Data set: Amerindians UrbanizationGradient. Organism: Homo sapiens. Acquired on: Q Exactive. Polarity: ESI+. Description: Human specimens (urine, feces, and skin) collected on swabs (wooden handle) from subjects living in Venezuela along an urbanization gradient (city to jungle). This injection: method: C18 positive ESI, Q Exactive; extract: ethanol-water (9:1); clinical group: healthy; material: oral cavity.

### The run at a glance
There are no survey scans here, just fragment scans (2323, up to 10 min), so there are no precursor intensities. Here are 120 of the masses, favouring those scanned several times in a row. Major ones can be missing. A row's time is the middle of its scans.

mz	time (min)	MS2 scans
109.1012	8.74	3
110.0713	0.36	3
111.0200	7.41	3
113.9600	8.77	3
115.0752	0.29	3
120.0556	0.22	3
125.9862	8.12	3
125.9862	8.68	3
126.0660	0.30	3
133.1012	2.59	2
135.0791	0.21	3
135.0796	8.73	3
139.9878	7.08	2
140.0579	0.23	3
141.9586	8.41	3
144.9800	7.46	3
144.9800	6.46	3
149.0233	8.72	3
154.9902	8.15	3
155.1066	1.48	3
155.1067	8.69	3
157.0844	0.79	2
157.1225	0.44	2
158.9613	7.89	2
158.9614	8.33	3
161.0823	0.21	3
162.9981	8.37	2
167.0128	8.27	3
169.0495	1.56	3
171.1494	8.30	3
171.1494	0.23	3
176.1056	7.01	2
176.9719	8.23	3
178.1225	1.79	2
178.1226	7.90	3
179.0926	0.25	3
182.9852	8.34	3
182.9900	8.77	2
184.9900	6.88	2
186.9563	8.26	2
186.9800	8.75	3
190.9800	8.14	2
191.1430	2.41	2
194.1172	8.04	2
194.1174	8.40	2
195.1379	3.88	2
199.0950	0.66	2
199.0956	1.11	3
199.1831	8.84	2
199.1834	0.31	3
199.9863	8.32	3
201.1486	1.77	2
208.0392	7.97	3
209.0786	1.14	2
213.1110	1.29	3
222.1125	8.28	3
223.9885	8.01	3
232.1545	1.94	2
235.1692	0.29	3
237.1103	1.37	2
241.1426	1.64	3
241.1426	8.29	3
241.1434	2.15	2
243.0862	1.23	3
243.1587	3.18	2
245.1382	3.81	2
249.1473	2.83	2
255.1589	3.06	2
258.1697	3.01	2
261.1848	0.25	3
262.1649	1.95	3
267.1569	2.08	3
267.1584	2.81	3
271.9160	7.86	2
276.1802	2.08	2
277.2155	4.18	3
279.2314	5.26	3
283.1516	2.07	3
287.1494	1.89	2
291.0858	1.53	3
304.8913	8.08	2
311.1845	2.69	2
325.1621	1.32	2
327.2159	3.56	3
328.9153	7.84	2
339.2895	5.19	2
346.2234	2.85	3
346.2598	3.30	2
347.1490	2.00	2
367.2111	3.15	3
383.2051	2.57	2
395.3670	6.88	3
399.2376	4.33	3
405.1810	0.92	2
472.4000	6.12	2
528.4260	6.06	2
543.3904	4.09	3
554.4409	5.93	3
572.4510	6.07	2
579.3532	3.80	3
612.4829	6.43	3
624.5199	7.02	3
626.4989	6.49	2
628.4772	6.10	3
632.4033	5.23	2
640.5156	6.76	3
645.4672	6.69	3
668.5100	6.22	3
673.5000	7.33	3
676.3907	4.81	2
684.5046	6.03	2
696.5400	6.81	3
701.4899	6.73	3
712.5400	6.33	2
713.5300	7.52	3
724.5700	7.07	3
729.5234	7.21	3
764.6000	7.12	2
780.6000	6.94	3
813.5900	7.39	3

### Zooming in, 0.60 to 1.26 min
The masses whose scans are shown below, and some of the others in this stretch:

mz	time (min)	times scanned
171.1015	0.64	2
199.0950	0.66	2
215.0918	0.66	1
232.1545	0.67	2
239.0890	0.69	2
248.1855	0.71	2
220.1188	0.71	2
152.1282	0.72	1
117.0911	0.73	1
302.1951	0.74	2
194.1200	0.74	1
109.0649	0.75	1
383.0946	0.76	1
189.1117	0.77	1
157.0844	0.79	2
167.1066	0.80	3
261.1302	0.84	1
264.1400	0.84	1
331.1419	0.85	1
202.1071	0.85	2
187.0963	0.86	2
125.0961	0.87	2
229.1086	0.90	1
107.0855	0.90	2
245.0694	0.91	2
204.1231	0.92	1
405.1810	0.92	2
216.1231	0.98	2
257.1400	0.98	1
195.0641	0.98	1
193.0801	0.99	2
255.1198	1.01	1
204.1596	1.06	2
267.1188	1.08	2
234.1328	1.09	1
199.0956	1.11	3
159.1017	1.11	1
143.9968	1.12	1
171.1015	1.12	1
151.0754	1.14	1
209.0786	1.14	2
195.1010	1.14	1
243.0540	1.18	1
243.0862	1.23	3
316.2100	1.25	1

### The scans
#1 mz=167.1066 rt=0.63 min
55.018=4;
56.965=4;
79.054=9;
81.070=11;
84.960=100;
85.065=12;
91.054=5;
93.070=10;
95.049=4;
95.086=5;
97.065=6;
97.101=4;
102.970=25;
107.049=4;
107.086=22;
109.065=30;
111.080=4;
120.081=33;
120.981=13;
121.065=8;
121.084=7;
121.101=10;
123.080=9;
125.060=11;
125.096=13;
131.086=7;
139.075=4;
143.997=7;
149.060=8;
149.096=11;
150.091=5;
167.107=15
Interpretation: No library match. Formula: undetermined. Precursor loses C3H6 to 125.060, C2H4O2 to 107.086. Fragments with one fitting formula: 120.081 C8H10N+, 107.086 C8H11+, 93.070 C7H9+, 81.070 C6H9+, 79.054 C6H7+. Possible markers: 120.081 (phenylalanine immonium).

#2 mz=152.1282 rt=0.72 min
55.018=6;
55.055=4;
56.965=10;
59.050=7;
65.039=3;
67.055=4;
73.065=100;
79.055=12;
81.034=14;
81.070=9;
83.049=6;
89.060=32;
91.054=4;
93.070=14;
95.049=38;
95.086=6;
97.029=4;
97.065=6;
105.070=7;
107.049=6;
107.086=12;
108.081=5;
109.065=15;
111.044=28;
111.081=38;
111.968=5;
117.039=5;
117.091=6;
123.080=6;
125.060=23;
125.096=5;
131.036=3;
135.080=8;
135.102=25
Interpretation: Peaks explained: 135.102 C6H15O3+, 89.060 C4H9O2+, 81.070 C6H9+, 73.065 C4H9O+. Tentatively 2-(2-Ethoxyethoxy)ethanol, CCOCCOCCO (C6H14O3, [M+NH4]+).

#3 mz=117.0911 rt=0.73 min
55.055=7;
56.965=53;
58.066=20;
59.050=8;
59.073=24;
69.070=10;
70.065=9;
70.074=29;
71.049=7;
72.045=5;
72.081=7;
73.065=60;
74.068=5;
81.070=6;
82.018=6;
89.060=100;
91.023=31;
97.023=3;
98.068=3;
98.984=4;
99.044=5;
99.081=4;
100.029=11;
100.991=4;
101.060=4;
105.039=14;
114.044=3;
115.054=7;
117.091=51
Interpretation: Appears at about the same time as scan 2, and the two masses fit one molecule, C6H14O3, as [M+NH4]+ there and [M+H-H2O]+ here. So this ion is probably C6H13O2+.

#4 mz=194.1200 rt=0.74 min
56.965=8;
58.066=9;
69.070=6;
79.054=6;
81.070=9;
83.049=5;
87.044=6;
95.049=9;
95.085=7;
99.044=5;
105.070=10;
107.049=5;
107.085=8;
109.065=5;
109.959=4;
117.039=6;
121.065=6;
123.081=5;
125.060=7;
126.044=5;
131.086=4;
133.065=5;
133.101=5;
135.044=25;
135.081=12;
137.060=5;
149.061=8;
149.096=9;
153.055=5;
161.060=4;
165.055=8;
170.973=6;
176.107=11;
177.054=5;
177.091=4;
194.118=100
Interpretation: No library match. Formula: undetermined. Fragments with one fitting formula: 58.066 C3H8N+.

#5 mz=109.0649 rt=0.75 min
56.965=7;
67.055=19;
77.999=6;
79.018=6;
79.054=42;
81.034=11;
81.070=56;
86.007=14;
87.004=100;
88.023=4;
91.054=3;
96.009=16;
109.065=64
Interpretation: Ion formula C7H9O+; adduct and structure open. A better scan would help confirm this.

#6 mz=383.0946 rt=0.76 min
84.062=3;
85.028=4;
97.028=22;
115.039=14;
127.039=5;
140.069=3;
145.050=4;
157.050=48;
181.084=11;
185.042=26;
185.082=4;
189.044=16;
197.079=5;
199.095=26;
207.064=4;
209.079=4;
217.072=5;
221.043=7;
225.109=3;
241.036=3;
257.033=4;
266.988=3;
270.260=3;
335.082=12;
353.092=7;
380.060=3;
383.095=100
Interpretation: Peaks explained: 199.095 C8H16NaO4+, 157.050 C7H9O4+. Tentative composition C15H20NaO10+. (p = 0.84)

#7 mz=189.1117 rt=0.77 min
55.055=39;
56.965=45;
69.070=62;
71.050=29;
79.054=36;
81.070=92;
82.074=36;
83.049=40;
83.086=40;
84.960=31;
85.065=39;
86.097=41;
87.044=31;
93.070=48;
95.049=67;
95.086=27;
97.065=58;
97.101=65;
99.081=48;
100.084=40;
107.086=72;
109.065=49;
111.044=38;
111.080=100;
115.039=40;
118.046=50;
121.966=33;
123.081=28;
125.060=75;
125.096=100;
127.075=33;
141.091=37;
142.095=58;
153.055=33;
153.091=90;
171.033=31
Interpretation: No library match. Formula: undetermined. Fragments with one fitting formula: 97.101 C7H13+, 86.097 C5H12N+, 83.086 C6H11+, 81.070 C6H9+, 69.070 C5H9+. Possible markers: 86.097 (leucine or isoleucine immonium).

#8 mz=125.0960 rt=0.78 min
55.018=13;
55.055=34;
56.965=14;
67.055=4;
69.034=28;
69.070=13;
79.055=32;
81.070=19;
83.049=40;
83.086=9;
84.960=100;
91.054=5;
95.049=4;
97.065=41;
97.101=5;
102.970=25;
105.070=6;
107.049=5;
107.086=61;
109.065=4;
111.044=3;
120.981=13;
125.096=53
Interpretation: Ion C8H13O+, likely [M+H]+ of C8H12O; structure open. (p = 0.85).
Possible structures for C8H12O [M+H]+ (probability):
17% 1,5-Octadien-3-one, C=CC(=O)CC=CCC
7% 4-methyl-3-methylidenecyclohexan-1-one, C=C1CC(=O)CCC1C
5% Trans, trans-3,5-Octadien-2-one, CCC=CC=CC(C)=O
5% 3-methyl-2-methylidenecyclohexan-1-one, C=C1C(=O)CCCC1C
66% other

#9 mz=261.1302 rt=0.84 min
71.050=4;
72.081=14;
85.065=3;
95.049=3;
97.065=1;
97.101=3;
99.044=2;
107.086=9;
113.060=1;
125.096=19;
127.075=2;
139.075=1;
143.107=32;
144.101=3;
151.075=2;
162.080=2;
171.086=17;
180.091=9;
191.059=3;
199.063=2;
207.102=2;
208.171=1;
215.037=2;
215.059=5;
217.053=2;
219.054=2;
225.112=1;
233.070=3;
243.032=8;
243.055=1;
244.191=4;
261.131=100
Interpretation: [M+Na]+ of C10H22O6; a weak lead is pentaethylene glycol, OCCOCCOCCOCCOCCO or something close to it. This ion alone may not settle the call. (p = 0.56)

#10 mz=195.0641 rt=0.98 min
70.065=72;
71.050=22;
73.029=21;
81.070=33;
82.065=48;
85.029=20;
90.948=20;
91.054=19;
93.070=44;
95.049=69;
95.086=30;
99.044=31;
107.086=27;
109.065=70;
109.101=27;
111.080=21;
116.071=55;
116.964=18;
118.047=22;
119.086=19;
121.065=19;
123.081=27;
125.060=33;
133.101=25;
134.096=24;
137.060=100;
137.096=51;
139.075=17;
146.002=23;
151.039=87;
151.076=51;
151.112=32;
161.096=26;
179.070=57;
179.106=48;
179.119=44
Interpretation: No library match. Formula: undetermined. Precursor loses CO2 to 151.076, C2H2O3 to 121.065, C3H2O3 to 109.065. Fragments with one fitting formula: 125.060 C7H9O2+, 116.071 C5H10NO2+, 95.086 C7H11+, 93.070 C7H9+, 81.070 C6H9+.

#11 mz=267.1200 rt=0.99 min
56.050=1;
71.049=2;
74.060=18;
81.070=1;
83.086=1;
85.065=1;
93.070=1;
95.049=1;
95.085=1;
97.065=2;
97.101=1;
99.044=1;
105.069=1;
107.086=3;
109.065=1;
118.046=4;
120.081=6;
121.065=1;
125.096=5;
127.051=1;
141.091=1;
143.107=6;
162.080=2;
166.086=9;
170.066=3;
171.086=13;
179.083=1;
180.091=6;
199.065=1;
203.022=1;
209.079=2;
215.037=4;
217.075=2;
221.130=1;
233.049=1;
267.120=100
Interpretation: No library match. Formula: undetermined. Fragments with one fitting formula: 120.081 C8H10N+, 107.086 C8H11+, 74.060 C3H8NO+, 71.049 C4H7O+, 56.050 C3H6N+. Possible markers: 120.081 (phenylalanine immonium).

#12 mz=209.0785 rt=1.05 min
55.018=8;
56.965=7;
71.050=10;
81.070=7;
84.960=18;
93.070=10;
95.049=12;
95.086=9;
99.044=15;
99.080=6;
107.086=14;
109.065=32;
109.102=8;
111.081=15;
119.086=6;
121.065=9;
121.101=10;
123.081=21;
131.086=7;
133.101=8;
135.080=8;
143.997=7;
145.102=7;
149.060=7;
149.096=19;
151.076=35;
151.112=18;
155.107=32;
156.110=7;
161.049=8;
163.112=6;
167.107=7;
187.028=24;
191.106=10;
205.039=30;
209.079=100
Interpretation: Ion formula C9H14NaO4+; adduct and structure open. This ion alone may not settle the call. (p = 0.94)

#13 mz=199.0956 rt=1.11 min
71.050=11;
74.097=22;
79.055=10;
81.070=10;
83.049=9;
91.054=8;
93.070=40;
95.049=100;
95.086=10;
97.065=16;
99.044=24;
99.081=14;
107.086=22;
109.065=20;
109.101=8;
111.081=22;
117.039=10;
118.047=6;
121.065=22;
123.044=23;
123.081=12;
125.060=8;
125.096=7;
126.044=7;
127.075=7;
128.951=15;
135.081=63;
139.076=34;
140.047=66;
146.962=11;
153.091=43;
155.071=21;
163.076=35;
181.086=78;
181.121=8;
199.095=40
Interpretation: Ion formula C10H15O4+; adduct and structure open. A better scan would help confirm this. (p = 0.94)

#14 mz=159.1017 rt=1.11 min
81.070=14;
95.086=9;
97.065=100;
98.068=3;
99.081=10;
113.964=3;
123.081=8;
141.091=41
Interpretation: Ion C8H15O3+, likely [M+H]+ of C8H14O3; structure open. (p = 0.95)

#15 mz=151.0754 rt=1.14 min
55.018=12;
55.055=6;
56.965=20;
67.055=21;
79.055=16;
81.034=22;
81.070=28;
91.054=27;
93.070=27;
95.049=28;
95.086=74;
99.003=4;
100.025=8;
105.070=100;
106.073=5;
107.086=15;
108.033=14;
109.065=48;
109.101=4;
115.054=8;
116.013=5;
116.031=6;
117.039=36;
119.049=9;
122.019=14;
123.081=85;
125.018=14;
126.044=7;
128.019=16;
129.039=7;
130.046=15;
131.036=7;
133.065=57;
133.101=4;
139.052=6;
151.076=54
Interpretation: Fragment formulas: 105.070 C8H9+, 95.086 C7H11+. Ion formula C9H11O2+; adduct and structure open. (p = 1.00)

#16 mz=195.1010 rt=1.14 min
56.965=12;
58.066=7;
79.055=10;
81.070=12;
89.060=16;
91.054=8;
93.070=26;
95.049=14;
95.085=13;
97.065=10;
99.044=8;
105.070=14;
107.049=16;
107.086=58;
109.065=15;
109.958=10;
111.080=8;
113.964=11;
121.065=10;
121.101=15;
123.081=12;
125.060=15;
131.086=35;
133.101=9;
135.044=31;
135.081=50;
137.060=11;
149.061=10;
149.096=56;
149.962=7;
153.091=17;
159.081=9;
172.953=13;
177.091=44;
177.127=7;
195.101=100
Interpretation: Fragment formulas: 177.091 C11H13O2+, 107.086 C8H11+. Ion formula C11H15O3+; adduct and structure open. (p = 1.00)

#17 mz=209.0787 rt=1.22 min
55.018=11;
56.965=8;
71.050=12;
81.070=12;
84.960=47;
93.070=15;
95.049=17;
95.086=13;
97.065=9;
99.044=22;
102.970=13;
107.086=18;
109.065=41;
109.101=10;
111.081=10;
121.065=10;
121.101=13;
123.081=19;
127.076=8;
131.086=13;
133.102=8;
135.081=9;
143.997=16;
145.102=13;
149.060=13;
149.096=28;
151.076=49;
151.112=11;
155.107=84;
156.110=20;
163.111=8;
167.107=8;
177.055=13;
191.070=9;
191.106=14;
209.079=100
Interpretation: Ion formula C9H14NaO4+; adduct and structure open. This ion alone may not settle the call. (p = 0.96)

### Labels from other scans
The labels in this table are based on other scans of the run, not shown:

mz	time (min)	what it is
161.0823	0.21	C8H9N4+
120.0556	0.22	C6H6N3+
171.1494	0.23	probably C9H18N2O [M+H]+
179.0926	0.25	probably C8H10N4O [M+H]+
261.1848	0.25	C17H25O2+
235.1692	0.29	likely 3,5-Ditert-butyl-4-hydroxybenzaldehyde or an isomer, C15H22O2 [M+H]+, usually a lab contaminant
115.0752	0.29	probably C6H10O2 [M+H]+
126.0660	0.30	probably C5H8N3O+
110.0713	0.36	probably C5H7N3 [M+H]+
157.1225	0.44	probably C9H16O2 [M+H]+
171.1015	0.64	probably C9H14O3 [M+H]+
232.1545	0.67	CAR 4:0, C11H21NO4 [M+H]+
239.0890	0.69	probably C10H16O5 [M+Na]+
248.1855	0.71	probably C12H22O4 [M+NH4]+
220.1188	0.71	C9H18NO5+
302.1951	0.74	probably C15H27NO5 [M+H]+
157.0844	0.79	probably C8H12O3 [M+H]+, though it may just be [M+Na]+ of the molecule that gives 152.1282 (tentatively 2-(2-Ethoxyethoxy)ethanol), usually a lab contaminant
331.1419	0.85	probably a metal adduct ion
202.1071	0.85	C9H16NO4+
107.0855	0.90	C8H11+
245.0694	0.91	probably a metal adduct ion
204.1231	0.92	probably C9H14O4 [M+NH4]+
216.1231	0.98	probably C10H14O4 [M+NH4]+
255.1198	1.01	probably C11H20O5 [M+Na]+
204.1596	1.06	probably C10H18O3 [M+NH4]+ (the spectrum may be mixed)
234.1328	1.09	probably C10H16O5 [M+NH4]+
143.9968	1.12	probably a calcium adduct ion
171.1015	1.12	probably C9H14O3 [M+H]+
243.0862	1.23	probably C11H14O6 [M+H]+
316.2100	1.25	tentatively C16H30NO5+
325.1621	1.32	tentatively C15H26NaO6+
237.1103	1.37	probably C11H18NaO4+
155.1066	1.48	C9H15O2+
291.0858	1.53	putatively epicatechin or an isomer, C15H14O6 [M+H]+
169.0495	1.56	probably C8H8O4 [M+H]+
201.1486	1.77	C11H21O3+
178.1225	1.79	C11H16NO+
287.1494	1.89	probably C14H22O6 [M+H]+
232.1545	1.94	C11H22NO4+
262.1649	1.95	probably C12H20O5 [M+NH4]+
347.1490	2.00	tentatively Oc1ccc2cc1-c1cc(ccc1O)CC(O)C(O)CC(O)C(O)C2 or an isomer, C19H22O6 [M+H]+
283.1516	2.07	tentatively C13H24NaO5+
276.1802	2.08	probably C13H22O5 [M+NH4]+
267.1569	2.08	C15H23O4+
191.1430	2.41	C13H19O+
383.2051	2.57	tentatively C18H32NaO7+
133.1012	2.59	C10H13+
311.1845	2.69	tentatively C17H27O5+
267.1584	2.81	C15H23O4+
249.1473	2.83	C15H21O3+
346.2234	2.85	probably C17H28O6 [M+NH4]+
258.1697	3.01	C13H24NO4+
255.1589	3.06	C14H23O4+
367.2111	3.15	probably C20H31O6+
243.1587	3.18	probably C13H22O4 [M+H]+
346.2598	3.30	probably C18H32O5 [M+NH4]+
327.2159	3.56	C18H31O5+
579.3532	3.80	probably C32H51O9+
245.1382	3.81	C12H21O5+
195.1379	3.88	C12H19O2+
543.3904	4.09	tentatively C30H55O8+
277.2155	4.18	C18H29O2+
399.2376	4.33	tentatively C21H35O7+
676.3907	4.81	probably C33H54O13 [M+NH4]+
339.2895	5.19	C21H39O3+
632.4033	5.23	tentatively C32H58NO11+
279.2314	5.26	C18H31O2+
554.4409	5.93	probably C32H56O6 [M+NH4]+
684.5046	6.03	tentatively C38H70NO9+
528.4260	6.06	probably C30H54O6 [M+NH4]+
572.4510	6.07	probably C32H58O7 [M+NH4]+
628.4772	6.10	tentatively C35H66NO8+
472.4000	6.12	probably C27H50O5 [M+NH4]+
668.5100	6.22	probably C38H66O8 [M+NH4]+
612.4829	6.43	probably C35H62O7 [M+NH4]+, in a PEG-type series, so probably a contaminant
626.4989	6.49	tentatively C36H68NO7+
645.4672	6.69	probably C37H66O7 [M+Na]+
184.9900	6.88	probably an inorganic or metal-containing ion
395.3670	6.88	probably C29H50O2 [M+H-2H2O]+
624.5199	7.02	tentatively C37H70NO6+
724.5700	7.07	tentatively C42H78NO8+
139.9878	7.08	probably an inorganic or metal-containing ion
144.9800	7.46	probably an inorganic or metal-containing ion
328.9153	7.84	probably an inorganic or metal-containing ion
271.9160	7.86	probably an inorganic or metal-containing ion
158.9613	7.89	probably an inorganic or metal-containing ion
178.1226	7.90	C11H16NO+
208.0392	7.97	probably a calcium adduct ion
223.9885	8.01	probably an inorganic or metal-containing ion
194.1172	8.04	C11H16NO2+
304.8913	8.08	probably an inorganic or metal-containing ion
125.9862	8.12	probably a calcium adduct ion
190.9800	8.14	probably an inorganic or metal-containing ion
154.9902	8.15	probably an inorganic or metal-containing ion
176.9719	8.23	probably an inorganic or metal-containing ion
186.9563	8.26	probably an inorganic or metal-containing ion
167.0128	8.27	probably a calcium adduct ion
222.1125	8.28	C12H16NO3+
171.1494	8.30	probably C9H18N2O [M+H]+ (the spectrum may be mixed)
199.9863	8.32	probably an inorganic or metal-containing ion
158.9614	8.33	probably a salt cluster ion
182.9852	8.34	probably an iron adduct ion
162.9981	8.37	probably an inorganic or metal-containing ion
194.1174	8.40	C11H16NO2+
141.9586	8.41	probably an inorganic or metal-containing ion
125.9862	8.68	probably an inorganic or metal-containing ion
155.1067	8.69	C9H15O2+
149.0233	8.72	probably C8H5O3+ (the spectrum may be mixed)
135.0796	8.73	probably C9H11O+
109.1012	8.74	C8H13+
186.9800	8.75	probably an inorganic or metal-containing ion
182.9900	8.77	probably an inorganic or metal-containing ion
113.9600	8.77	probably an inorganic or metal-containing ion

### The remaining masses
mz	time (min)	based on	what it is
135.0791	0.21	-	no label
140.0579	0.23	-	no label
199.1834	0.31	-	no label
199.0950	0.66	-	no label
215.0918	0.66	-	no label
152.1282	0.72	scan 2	tentatively 2-(2-Ethoxyethoxy)ethanol, C6H14O3 [M+NH4]+, usually a lab contaminant
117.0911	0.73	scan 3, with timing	probably [M+H-H2O]+ of the molecule that gives 152.1282 (tentatively 2-(2-Ethoxyethoxy)ethanol), usually a lab contaminant
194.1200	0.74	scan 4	no label
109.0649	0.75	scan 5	probably C7H9O+
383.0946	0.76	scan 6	tentatively C15H20NaO10+
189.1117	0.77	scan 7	no label
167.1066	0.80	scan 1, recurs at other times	no label (perhaps background, or a peak's tail)
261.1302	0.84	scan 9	tentatively pentaethylene glycol or an isomer, C10H22O6 [M+Na]+, usually a lab contaminant
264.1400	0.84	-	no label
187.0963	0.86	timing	probably [M+H]+ of the molecule that gives 204.1231 (C9H14O4)
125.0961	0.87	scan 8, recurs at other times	probably C8H12O [M+H]+ (perhaps background, or a peak's tail)
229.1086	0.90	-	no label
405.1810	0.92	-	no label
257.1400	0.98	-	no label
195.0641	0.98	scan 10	no label
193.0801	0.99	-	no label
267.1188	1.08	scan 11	no label
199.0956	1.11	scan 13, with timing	probably [M+H-H2O]+ of the molecule that gives 234.1328 (C10H16O5)
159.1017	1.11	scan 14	probably C8H14O3 [M+H]+
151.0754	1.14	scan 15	C9H11O2+
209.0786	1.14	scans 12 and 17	probably C9H14NaO4+
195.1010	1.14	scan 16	C11H15O3+
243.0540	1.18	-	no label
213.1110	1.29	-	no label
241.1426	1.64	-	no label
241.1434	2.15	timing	probably [M+H-H2O]+ of the molecule that gives 276.1802 (C13H22O5)
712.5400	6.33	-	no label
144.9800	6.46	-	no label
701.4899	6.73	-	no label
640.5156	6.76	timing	probably [M+NH4]+ of the molecule that gives 645.4672 (C37H66O7)
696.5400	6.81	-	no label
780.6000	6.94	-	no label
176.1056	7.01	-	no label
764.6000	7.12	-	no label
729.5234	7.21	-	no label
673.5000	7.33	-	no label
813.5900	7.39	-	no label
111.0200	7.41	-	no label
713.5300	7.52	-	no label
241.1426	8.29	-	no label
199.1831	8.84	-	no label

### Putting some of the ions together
- At 0.72 min, 2 masses probably come from one molecule, tentatively 2-(2-Ethoxyethoxy)ethanol (C6H14O3), usually a lab contaminant: 152.1282 [M+NH4]+ and 117.0911 [M+H-H2O]+.
- At 0.92 min, 2 masses probably come from one molecule, C9H14O4: 204.1231 [M+NH4]+ and 187.0963 [M+H]+.
- At 1.09 min, 2 masses probably come from one molecule, C10H16O5: 234.1328 [M+NH4]+ and 199.0956 [M+H-H2O]+.
- At 2.08 min, 2 masses probably come from one molecule, C13H22O5: 276.1802 [M+NH4]+ and 241.1434 [M+H-H2O]+.
- At 6.69 min, 2 masses probably come from one molecule, C37H66O7: 645.4672 [M+Na]+ and 640.5156 [M+NH4]+.